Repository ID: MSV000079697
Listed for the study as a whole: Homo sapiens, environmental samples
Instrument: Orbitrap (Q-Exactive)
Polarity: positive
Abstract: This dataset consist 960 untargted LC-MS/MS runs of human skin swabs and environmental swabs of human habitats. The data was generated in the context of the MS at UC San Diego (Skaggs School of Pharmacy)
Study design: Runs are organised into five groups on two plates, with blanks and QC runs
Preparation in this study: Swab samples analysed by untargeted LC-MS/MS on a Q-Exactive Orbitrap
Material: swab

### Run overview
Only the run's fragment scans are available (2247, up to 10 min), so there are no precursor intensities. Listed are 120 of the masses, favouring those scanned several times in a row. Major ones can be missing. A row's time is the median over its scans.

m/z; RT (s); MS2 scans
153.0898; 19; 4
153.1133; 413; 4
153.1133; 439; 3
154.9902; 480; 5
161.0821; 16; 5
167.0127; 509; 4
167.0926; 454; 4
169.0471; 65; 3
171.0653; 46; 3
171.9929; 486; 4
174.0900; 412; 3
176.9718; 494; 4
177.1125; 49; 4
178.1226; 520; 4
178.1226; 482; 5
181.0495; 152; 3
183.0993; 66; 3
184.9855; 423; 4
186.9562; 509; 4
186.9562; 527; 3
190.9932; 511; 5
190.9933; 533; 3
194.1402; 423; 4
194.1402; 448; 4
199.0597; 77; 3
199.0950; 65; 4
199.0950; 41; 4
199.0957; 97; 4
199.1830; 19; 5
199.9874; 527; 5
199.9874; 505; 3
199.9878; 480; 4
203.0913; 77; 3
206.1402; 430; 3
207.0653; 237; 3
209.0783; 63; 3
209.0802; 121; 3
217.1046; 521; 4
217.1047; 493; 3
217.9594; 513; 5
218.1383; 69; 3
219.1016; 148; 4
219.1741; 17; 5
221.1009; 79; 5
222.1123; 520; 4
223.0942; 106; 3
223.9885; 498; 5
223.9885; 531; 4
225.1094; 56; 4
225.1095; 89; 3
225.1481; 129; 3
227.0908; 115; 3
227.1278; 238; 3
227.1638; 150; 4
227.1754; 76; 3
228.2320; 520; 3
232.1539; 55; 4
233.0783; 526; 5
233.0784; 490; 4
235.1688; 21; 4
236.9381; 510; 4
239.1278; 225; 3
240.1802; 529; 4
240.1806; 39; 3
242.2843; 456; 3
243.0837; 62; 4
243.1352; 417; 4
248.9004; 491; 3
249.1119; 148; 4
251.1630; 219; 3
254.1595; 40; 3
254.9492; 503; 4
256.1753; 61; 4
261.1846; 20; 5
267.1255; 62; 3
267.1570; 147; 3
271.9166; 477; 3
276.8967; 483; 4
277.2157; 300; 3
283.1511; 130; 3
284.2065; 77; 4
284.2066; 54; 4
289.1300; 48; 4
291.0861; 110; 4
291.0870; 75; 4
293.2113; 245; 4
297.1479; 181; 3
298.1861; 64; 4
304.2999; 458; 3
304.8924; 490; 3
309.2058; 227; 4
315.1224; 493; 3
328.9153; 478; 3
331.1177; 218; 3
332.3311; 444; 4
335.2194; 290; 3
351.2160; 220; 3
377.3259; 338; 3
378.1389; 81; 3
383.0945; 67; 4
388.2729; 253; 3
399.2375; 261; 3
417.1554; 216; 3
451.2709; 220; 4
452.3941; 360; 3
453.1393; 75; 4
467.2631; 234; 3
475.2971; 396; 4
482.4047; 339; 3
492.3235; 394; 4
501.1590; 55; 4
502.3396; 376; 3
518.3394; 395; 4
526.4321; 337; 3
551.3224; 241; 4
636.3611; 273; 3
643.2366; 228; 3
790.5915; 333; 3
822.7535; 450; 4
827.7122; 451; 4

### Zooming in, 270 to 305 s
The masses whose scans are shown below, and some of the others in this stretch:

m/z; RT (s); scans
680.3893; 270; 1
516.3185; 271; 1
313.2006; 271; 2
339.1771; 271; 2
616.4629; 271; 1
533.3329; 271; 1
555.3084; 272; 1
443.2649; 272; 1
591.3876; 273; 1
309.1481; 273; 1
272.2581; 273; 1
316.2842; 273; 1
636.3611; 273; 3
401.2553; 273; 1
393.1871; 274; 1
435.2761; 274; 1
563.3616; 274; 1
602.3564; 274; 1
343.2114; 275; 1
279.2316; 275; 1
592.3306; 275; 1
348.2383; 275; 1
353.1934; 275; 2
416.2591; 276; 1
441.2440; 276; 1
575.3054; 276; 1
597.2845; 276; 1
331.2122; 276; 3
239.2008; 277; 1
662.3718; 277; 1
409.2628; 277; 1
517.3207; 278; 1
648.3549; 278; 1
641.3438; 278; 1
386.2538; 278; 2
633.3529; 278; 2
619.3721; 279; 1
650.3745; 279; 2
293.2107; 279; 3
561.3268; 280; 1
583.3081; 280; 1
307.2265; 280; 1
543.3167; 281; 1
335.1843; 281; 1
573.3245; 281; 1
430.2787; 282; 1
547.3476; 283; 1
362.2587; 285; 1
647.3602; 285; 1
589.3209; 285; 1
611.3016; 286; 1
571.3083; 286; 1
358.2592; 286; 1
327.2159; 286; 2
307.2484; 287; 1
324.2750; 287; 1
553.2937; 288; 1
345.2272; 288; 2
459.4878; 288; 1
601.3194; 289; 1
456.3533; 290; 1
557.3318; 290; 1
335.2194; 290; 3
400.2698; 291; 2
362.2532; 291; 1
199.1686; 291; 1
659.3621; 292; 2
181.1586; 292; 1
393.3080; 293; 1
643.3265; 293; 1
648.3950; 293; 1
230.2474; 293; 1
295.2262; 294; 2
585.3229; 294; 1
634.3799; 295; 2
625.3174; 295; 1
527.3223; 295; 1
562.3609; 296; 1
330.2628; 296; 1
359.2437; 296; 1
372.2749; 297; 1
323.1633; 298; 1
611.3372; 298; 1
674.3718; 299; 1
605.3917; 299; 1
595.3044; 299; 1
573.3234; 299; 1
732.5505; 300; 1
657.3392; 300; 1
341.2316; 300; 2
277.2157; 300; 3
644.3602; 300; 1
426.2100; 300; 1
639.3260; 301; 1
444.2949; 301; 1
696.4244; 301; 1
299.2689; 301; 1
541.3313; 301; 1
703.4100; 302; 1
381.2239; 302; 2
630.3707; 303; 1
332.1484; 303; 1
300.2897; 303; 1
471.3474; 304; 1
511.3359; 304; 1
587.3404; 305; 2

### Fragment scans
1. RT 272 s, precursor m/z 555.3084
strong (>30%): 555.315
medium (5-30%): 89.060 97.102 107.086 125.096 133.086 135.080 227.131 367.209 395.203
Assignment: Low-mass fragments fit 107.086 C8H11+, 97.102 C7H13+, 89.060 C4H9O2+. Possible markers: 89.060 (polyethylene glycol unit).

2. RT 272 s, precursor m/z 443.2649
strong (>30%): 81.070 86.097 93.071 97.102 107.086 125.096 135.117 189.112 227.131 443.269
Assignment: Ranked ion formulas (unconfirmed): C24H35N4O4+ 0.48. Low-mass fragments fit 135.117 C10H15+, 107.086 C8H11+, 97.102 C7H13+, 86.097 C5H12N+, 81.070 C6H9+. Possible markers: 86.097 (leucine or isoleucine immonium).

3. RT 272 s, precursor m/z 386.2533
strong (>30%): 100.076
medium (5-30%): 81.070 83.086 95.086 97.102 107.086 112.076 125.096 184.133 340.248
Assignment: Ion C20H36NO6+, likely [M+H]+ of C20H35NO6; structure open. (p = 0.80).
Assigned peaks:
  m/z 81.070 C6H9+
  m/z 83.086 C6H11+
  m/z 95.086 C7H11+
  m/z 97.102 C7H13+
  m/z 100.076 C5H10NO+
  m/z 107.086 C8H11+
  m/z 112.076 C6H10NO+
  m/z 184.133 C10H18NO2+
  m/z 340.248 C19H34NO4+ (loss of CH2O2)

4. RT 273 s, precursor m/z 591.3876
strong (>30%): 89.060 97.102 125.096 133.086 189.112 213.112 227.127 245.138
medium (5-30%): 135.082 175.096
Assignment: Best ion formula, uncertain: C34H55O8+. (p = 0.59).
Assigned peaks:
  m/z 97.102 C7H13+
  m/z 175.096 C8H15O4+
  m/z 189.112 C9H17O4+
  m/z 213.112 C11H17O4+
  m/z 227.127 C12H19O4+
  m/z 245.138 C12H21O5+

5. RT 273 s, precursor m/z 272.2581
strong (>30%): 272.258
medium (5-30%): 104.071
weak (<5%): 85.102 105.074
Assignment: [M+H]+ of C16H33NO2; probably 2-(Dodecyldimethylammonio)acetate, CCCCCCCCCCCC[N+](C)(C)CC(=O)[O-] or a near isomer. (p = 0.79). Class: Carboxylic acids and derivatives.
Assigned peaks:
  m/z 85.102 C6H13+
  m/z 104.071 C4H10NO2+
  m/z 272.258 C16H34NO2+ (precursor)

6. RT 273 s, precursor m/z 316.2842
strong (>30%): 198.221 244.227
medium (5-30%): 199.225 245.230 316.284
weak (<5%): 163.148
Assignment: Ion C18H38NO3+, likely [M+H]+ of C18H37NO3; structure open. (p = 0.84).
Assigned peaks:
  m/z 163.148 C12H19+
  m/z 198.221 C13H28N+
  m/z 244.227 C14H30NO2+ (loss of C4H8O)
  m/z 316.284 C18H38NO3+ (precursor)

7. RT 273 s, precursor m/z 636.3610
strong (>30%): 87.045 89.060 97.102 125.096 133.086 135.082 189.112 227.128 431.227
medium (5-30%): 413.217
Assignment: Best ion formula, uncertain: C30H54NO13+. (p = 0.90).
Assigned peaks:
  m/z 87.045 C4H7O2+
  m/z 89.060 C4H9O2+
  m/z 97.102 C7H13+
  m/z 189.112 C9H17O4+
  m/z 227.128 C12H19O4+
  m/z 413.217 C21H33O8+
  m/z 431.227 C21H35O9+

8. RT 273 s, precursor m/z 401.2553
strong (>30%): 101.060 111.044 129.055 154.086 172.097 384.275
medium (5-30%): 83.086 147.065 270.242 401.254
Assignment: The ion is C21H37O7+. (p = 0.95).
Assigned peaks:
  m/z 83.086 C6H11+
  m/z 101.060 C5H9O2+
  m/z 111.044 C6H7O2+
  m/z 129.055 C6H9O3+
  m/z 147.065 C6H11O4+
  m/z 401.254 C21H37O7+ (precursor)

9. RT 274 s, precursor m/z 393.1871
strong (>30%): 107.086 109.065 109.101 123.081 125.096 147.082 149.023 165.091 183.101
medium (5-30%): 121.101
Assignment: Best ion formula, uncertain: C19H30NaO7+. Another ion of the same compound would help confirm this. (p = 0.79).
Assigned peaks:
  m/z 107.086 C8H11+
  m/z 109.065 C7H9O+
  m/z 109.101 C8H13+
  m/z 121.101 C9H13+
  m/z 123.081 C8H11O+
  m/z 149.023 C8H5O3+
  m/z 165.091 C10H13O2+
  m/z 183.101 C10H15O3+

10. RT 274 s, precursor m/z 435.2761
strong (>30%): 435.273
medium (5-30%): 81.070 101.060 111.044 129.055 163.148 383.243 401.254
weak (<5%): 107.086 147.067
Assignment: Best ion formula, uncertain: C25H39O6+. A better scan would help confirm this. (p = 0.84).
Assigned peaks:
  m/z 81.070 C6H9+
  m/z 101.060 C5H9O2+
  m/z 107.086 C8H11+
  m/z 111.044 C6H7O2+
  m/z 129.055 C6H9O3+
  m/z 163.148 C12H19+
  m/z 383.243 C21H35O6+ (loss of C4H4)
  m/z 435.273 C25H39O6+ (precursor)

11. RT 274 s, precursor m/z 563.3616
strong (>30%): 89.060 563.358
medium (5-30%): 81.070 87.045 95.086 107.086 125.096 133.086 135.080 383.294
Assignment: Low-mass fragments fit 107.086 C8H11+, 95.086 C7H11+, 89.060 C4H9O2+, 87.045 C4H7O2+, 81.070 C6H9+. Possible markers: 89.060 (polyethylene glycol unit).

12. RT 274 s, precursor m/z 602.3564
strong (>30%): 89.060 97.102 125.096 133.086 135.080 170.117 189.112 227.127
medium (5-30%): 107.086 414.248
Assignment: Best ion formula, uncertain: C30H52NO11+. Another ion of the same compound would help confirm this. (p = 0.54).
Assigned peaks:
  m/z 89.060 C4H9O2+
  m/z 97.102 C7H13+
  m/z 107.086 C8H11+
  m/z 135.080 C9H11O+
  m/z 170.117 C9H16NO2+
  m/z 189.112 C9H17O4+
  m/z 227.127 C12H19O4+
  m/z 414.248 C21H36NO7+

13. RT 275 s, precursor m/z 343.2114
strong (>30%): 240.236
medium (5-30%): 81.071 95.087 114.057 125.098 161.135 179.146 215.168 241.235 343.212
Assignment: Best ion formula, uncertain: C18H31O6+. Another ion of the same compound would help confirm this. Some main peaks are unassigned, so the spectrum may be mixed.

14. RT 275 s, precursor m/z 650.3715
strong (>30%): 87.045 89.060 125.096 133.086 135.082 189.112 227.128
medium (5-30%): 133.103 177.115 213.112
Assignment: Best ion formula, uncertain: C31H56NO13+. A better scan would help confirm this. (p = 0.79).
Assigned peaks:
  m/z 87.045 C4H7O2+
  m/z 89.060 C4H9O2+
  m/z 177.115 C11H15NO+•
  m/z 189.112 C9H17O4+
  m/z 213.112 C11H17O4+
  m/z 227.128 C12H19O4+

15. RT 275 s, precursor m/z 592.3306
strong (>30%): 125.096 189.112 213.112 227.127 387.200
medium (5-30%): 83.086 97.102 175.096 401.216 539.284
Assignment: Best ion formula, uncertain: C28H50NO12+.
Assigned peaks:
  m/z 83.086 C6H11+
  m/z 97.102 C7H13+
  m/z 175.096 C8H15O4+
  m/z 189.112 C9H17O4+
  m/z 213.112 C11H17O4+
  m/z 227.127 C12H19O4+
  m/z 387.200 C19H31O8+
  m/z 401.216 C20H33O8+
  m/z 539.284 C28H43O10+ (loss of 2 H2O + NH3)

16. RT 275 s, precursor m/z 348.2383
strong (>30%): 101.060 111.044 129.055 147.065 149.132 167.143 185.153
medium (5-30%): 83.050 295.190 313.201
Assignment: Ion C17H34NO6+, likely [M+NH4]+ of C17H30O6; structure open. (p = 0.97).
Assigned peaks:
  m/z 83.050 C5H7O+
  m/z 101.060 C5H9O2+
  m/z 111.044 C6H7O2+
  m/z 129.055 C6H9O3+
  m/z 147.065 C6H11O4+
  m/z 149.132 C11H17+
  m/z 167.143 C11H19O+
  m/z 185.153 C11H21O2+
  m/z 295.190 C17H27O4+ (loss of 2 H2O + NH3)
  m/z 313.201 C17H29O5+ (loss of H2O + NH3)
Ranked candidates for C17H30O6 [M+NH4]+:
  0.13 O=C(O)CCCCCCCCCCOC(=O)CCCCC(=O)O (in silico)
  0.87 other

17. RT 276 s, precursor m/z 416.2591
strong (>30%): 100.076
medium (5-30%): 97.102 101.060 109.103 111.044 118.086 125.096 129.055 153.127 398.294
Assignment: Low-mass fragments fit 118.086 C5H12NO2+, 111.044 C6H7O2+, 101.060 C5H9O2+, 100.076 C5H10NO+, 97.102 C7H13+.

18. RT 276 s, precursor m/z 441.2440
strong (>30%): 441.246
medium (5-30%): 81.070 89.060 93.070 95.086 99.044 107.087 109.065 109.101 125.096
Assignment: Best ion formula, uncertain: C21H38NaO8+. Another ion of the same compound would help confirm this. (p = 0.76).
Assigned peaks:
  m/z 81.070 C6H9+
  m/z 89.060 C4H9O2+
  m/z 93.070 C7H9+
  m/z 95.086 C7H11+
  m/z 99.044 C5H7O2+
  m/z 109.065 C7H9O+
  m/z 109.101 C8H13+
  m/z 441.246 C21H38NaO8+ (precursor)

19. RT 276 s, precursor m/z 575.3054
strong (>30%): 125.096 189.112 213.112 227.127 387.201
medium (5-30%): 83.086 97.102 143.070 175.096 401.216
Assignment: Best ion formula, uncertain: C28H47O12+.
Assigned peaks:
  m/z 83.086 C6H11+
  m/z 97.102 C7H13+
  m/z 143.070 C7H11O3+
  m/z 175.096 C8H15O4+
  m/z 189.112 C9H17O4+
  m/z 213.112 C11H17O4+
  m/z 227.127 C12H19O4+
  m/z 387.201 C19H31O8+
  m/z 401.216 C20H33O8+

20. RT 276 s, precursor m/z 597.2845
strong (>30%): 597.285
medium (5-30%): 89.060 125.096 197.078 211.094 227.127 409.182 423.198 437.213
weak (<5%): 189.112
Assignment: Low-mass fragments fit 89.060 C4H9O2+. Possible markers: 89.060 (polyethylene glycol unit).

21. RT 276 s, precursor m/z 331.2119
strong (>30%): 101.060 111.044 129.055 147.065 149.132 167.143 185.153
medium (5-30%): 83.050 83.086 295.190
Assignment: Elutes with scan 16, and the two masses fit one molecule, C17H30O6, as [M+NH4]+ there and [M+H]+ here. That would make the ion C17H31O6+.
Assigned peaks:
  m/z 83.050 C5H7O+
  m/z 83.086 C6H11+
  m/z 101.060 C5H9O2+
  m/z 111.044 C6H7O2+
  m/z 129.055 C6H9O3+
  m/z 147.065 C6H11O4+
  m/z 149.132 C11H17+
  m/z 167.143 C11H19O+
  m/z 185.153 C11H21O2+
  m/z 295.190 C17H27O4+ (loss of 2 H2O)
Ranked candidates for C17H30O6 [M+H]+:
  0.08 O=C(O)CCCCCCCCCCOC(=O)CCCCC(=O)O (in silico)
  0.03 CCCCCCCCC(CC(=O)O)OC(=O)CCCCC(=O)O (in silico)
  0.89 other

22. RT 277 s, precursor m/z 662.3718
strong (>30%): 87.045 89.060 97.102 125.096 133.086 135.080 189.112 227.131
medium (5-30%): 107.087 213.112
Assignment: Best ion formula, uncertain: C32H56NO13+. A better scan would help confirm this. (p = 0.68).
Assigned peaks:
  m/z 87.045 C4H7O2+
  m/z 89.060 C4H9O2+
  m/z 97.102 C7H13+
  m/z 135.080 C9H11O+
  m/z 189.112 C9H17O4+
  m/z 213.112 C11H17O4+
  m/z 227.131 C15H17NO+•

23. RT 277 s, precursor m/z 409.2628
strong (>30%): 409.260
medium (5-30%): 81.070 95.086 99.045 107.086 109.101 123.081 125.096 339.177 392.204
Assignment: Low-mass fragments fit 123.081 C8H11O+, 109.101 C8H13+, 107.086 C8H11+, 99.045 C5H7O2+, 95.086 C7H11+, 81.070 C6H9+.

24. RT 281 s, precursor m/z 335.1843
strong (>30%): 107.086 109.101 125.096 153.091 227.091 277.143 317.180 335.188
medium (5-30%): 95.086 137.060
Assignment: Ion C19H27O5+, likely [M+H]+ of C19H26O5; structure open. (p = 0.82).
Assigned peaks:
  m/z 95.086 C7H11+
  m/z 107.086 C8H11+
  m/z 109.101 C8H13+
  m/z 137.060 C8H9O2+
  m/z 153.091 C9H13O2+
  m/z 227.091 C11H15O5+
  m/z 277.143 C16H21O4+ (loss of C3H6O)
  m/z 335.188 C19H27O5+ (precursor)

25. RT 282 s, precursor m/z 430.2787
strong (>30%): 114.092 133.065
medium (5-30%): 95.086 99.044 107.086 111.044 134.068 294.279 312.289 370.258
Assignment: Best ion formula, uncertain: C22H40NO7+. (p = 0.79).
Assigned peaks:
  m/z 95.086 C7H11+
  m/z 99.044 C5H7O2+
  m/z 107.086 C8H11+
  m/z 111.044 C6H7O2+
  m/z 114.092 C6H12NO+
  m/z 133.065 C9H9O+
  m/z 294.279 C19H36NO+
  m/z 312.289 C19H38NO2+
  m/z 370.258 C20H36NO5+ (loss of C2H4O2)

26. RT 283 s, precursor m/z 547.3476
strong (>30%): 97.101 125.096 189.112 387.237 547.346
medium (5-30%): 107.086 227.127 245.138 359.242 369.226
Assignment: Ion C28H51O10+, likely [M+H]+ of C28H50O10; structure open. (p = 0.85).
Assigned peaks:
  m/z 97.101 C7H13+
  m/z 107.086 C8H11+
  m/z 189.112 C9H17O4+
  m/z 227.127 C12H19O4+
  m/z 245.138 C12H21O5+
  m/z 359.242 C19H35O6+
  m/z 369.226 C20H33O6+
  m/z 387.237 C20H35O7+
  m/z 547.346 C28H51O10+ (precursor)

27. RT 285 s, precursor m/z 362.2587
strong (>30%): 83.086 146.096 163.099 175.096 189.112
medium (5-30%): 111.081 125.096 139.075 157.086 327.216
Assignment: Low-mass fragments fit 146.096 C10H12N+, 111.081 C7H11O+, 83.086 C6H11+.

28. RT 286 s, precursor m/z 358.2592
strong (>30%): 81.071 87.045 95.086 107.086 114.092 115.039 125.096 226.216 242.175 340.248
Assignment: Ion C19H36NO5+, likely [M+H]+ of C19H35NO5; structure open. (p = 0.79).
Assigned peaks:
  m/z 87.045 C4H7O2+
  m/z 95.086 C7H11+
  m/z 107.086 C8H11+
  m/z 114.092 C6H12NO+
  m/z 115.039 C5H7O3+
  m/z 226.216 C14H28NO+
  m/z 242.175 C13H24NO3+
  m/z 340.248 C19H34NO4+ (loss of H2O)

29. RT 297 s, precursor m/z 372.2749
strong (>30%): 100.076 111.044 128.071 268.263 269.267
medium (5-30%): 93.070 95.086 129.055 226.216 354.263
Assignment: Best ion formula, uncertain: C20H38NO5+. A better scan would help confirm this. (p = 0.67).
Assigned peaks:
  m/z 93.070 C7H9+
  m/z 95.086 C7H11+
  m/z 111.044 C6H7O2+
  m/z 129.055 C6H9O3+
  m/z 226.216 C14H28NO+
  m/z 268.263 C17H34NO+
  m/z 354.263 C20H36NO4+ (loss of H2O)

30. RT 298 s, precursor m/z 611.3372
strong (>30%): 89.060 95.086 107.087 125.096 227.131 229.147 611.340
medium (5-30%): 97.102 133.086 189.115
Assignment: Ranked ion formulas (unconfirmed): C27H51N2O13+ 0.10. Low-mass fragments fit 97.102 C7H13+, 95.086 C7H11+, 89.060 C4H9O2+. Possible markers: 89.060 (polyethylene glycol unit).

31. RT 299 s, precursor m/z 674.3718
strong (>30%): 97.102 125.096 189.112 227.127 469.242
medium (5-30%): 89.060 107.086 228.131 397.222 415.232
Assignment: Best ion formula, uncertain: C33H56NO13+. Another ion of the same compound would help confirm this. (p = 0.55).
Assigned peaks:
  m/z 89.060 C4H9O2+
  m/z 97.102 C7H13+
  m/z 107.086 C8H11+
  m/z 189.112 C9H17O4+
  m/z 227.127 C12H19O4+
  m/z 397.222 C21H33O7+
  m/z 415.232 C21H35O8+
  m/z 469.242 C24H37O9+

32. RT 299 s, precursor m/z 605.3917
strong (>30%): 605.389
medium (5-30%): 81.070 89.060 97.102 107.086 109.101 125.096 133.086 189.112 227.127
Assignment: Low-mass fragments fit 109.101 C8H13+, 107.086 C8H11+, 97.102 C7H13+, 89.060 C4H9O2+, 81.070 C6H9+. Possible markers: 89.060 (polyethylene glycol unit).

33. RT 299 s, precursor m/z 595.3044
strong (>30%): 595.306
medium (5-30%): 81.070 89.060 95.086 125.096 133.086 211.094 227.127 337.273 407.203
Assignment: Low-mass fragments fit 95.086 C7H11+, 89.060 C4H9O2+, 81.070 C6H9+. Possible markers: 89.060 (polyethylene glycol unit).

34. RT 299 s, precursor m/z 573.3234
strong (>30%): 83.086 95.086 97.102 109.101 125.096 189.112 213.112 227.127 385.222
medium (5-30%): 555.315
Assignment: Ranked ion formulas (unconfirmed): C27H50NaO11+ 0.54. Top candidate: [M+Na]+ of C27H50O11. If C27H50NaO11+: peaks explained: 555.315 C27H48NaO10+, 227.127 C12H19O4+, 213.112 C11H17O4+, 189.112 C9H17O4+, 109.101 C8H13+, 97.102 C7H13+, 95.086 C7H11+, 83.086 C6H11+. Precursor loses H2O to 555.315.

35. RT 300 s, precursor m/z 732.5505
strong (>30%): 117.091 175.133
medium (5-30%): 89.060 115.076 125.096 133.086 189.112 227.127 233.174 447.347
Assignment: Tentatively PPG (12), CC(O)COC(C)COC(C)COC(C)COC(C)COC(C)COC(C)COC(C)COC(C)COC(C)COC(C)COC(C)CO (C36H74O13, [M+NH4]+). (p = 0.69).
Assigned peaks:
  m/z 89.060 C4H9O2+
  m/z 115.076 C6H11O2+
  m/z 117.091 C6H13O2+
  m/z 175.133 C9H19O3+
  m/z 189.112 C9H17O4+
  m/z 227.127 C12H19O4+
  m/z 233.174 C12H25O4+
Ranked candidates for C36H74O13 [M+NH4]+:
  0.69 PPG (12), CC(O)COC(C)COC(C)COC(C)COC(C)COC(C)COC(C)COC(C)COC(C)COC(C)COC(C)COC(C)CO
  0.05 OCCCOCCCOCCCOCCCOCCCOCCCOCCCOCCCOCCCOCCCOCCCOCCCO
  0.26 other

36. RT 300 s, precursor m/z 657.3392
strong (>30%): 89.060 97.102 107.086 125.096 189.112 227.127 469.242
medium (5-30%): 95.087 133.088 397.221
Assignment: Low-mass fragments fit 107.086 C8H11+, 97.102 C7H13+, 89.060 C4H9O2+. Possible markers: 89.060 (polyethylene glycol unit).

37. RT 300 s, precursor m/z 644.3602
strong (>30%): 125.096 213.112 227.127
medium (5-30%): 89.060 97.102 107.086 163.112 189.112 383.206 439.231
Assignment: Best ion formula, uncertain: C30H55NNaO12+. Another ion of the same compound would help confirm this. (p = 0.79).
Assigned peaks:
  m/z 89.060 C4H9O2+
  m/z 97.102 C7H13+
  m/z 107.086 C8H11+
  m/z 163.112 C11H15O+
  m/z 189.112 C9H17O4+
  m/z 213.112 C11H17O4+
  m/z 227.127 C12H19O4+
  m/z 439.231 C21H36NaO8+

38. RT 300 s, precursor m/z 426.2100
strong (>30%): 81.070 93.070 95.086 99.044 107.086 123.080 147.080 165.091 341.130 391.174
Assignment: Ranked ion formulas (unconfirmed): C25H32NO3S+ 0.32. Precursor loses H2O + NH3 to 391.174. Low-mass fragments fit 107.086 C8H11+, 99.044 C5H7O2+, 95.086 C7H11+, 93.070 C7H9+, 81.070 C6H9+.

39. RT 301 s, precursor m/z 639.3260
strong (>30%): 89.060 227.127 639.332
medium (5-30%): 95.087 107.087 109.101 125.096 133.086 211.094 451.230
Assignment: Low-mass fragments fit 109.101 C8H13+, 89.060 C4H9O2+. Possible markers: 89.060 (polyethylene glycol unit).

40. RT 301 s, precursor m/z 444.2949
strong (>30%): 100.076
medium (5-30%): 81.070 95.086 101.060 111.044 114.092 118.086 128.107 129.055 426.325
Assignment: Best ion formula, uncertain: C23H42NO7+. Another ion of the same compound would help confirm this. (p = 0.60).
Assigned peaks:
  m/z 81.070 C6H9+
  m/z 95.086 C7H11+
  m/z 100.076 C5H10NO+
  m/z 101.060 C5H9O2+
  m/z 111.044 C6H7O2+
  m/z 114.092 C6H12NO+
  m/z 118.086 C5H12NO2+
  m/z 128.107 C7H14NO+
  m/z 129.055 C6H9O3+

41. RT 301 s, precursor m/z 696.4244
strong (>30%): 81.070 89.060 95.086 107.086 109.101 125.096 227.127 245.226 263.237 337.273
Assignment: Ranked ion formulas (unconfirmed): C37H63NO9P+ 0.36. Low-mass fragments fit 109.101 C8H13+, 107.086 C8H11+, 95.086 C7H11+, 89.060 C4H9O2+, 81.070 C6H9+. Possible markers: 89.060 (polyethylene glycol unit).

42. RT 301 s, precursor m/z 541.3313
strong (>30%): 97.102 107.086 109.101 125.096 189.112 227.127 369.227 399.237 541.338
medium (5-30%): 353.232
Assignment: Ranked ion formulas (unconfirmed): C28H49N2O6S+ 0.27. Low-mass fragments fit 109.101 C8H13+, 107.086 C8H11+, 97.102 C7H13+.

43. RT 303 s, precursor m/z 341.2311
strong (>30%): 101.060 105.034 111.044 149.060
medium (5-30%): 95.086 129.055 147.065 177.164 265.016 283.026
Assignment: Low-mass fragments fit 111.044 C6H7O2+, 101.060 C5H9O2+, 95.086 C7H11+.

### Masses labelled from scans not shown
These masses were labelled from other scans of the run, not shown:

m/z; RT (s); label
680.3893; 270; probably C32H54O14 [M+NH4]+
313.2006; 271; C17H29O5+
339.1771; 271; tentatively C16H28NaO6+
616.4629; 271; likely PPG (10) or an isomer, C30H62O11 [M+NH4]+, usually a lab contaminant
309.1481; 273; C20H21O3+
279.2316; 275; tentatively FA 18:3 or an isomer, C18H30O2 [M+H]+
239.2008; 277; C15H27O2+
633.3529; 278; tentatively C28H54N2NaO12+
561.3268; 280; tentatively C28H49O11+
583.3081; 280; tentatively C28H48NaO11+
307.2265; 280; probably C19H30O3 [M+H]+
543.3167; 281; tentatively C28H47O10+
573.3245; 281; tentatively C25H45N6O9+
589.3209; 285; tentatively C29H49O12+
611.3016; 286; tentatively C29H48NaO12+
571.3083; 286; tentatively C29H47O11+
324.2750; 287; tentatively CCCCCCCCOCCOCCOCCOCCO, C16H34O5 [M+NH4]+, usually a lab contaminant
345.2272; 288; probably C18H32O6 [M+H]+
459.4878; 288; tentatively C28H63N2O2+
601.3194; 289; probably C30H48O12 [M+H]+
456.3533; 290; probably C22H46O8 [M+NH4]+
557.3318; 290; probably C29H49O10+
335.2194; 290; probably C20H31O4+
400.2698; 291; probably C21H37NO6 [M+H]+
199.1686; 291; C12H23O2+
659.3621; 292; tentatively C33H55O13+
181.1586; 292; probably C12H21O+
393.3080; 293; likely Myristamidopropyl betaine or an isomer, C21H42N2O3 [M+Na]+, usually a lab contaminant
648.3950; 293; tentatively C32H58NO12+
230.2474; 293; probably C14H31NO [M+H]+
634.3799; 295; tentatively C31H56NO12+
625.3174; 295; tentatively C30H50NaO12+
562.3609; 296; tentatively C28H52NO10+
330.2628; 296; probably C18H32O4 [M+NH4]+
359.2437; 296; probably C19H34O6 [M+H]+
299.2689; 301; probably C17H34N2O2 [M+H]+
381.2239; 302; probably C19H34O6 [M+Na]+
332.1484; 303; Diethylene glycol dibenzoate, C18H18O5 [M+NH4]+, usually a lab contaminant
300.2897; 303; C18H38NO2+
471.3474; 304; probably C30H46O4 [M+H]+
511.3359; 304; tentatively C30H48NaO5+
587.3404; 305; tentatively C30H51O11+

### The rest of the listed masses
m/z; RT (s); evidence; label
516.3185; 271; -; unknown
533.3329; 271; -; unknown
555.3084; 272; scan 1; unknown
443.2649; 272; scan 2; unknown
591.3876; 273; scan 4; tentatively C34H55O8+
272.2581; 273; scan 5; likely 2-(Dodecyldimethylammonio)acetate or an isomer, C16H33NO2 [M+H]+, usually a lab contaminant
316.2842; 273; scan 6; probably C18H37NO3 [M+H]+
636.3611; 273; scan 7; tentatively C30H54NO13+
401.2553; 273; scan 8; C21H37O7+
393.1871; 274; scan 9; tentatively C19H30NaO7+
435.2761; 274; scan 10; tentatively C25H39O6+
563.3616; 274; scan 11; unknown
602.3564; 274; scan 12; tentatively C30H52NO11+
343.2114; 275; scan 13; tentatively C18H31O6+ (the spectrum may be mixed)
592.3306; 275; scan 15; tentatively C28H50NO12+
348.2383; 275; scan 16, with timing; probably [M+NH4]+ of the molecule that gives 331.2122 (C17H30O6)
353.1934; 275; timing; probably [M+Na]+ of the molecule that gives 331.2122 (C17H30O6)
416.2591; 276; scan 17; unknown
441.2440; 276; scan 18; tentatively C21H38NaO8+
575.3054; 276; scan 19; tentatively C28H47O12+
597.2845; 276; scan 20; unknown
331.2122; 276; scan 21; probably C17H30O6 [M+H]+
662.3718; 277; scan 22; tentatively C32H56NO13+
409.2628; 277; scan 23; unknown
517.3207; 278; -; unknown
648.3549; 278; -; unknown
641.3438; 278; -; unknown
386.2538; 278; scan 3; probably C20H35NO6 [M+H]+
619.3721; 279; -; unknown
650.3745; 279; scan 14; tentatively C31H56NO13+
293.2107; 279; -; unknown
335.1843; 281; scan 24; probably C19H26O5 [M+H]+
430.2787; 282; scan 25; tentatively C22H40NO7+
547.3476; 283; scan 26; probably C28H50O10 [M+H]+
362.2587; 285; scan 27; unknown
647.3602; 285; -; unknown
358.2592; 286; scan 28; probably C19H35NO5 [M+H]+
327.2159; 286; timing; probably [M+H-H2O]+ of the molecule that gives 345.2272 (C18H32O6)
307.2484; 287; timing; probably [M+H]+ of the molecule that gives 324.2750 (tentatively CCCCCCCCOCCOCCOCCOCCO), usually a lab contaminant
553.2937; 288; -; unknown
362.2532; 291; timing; probably [M+NH4]+ of the molecule that gives 345.2272 (C18H32O6)
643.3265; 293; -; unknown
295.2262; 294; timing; probably [M+H-H2O]+ of the molecule that gives 330.2628 (C18H32O4)
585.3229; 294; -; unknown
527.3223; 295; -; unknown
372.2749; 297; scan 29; tentatively C20H38NO5+
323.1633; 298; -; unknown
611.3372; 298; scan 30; unknown
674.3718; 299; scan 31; tentatively C33H56NO13+
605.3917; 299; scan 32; unknown
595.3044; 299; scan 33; unknown
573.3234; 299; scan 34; unknown
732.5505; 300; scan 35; tentatively PPG (12), C36H74O13 [M+NH4]+, usually a lab contaminant
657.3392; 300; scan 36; unknown
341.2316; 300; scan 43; unknown
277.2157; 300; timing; probably [M+H-2H2O]+ of the molecule that gives 330.2628 (C18H32O4)
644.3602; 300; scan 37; tentatively C30H55NNaO12+
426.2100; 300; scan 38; unknown
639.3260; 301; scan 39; unknown
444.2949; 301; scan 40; tentatively C23H42NO7+
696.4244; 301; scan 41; unknown
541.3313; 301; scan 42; unknown
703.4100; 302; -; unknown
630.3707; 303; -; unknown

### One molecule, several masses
- At 276 s, 3 masses probably come from one molecule, C17H30O6: 331.2122 [M+H]+, 353.1934 [M+Na]+ and 348.2383 [M+NH4]+.
- At 287 s, 2 masses probably come from one molecule, tentatively CCCCCCCCOCCOCCOCCOCCO (C16H34O5), usually a lab contaminant: 324.2750 [M+NH4]+ and 307.2484 [M+H]+.
- At 288 s, 3 masses probably come from one molecule, C18H32O6: 345.2272 [M+H]+, 362.2532 [M+NH4]+ and 327.2159 [M+H-H2O]+.
- At 296 s, 3 masses probably come from one molecule, C18H32O4: 330.2628 [M+NH4]+, 295.2262 [M+H-H2O]+ and 277.2157 [M+H-2H2O]+.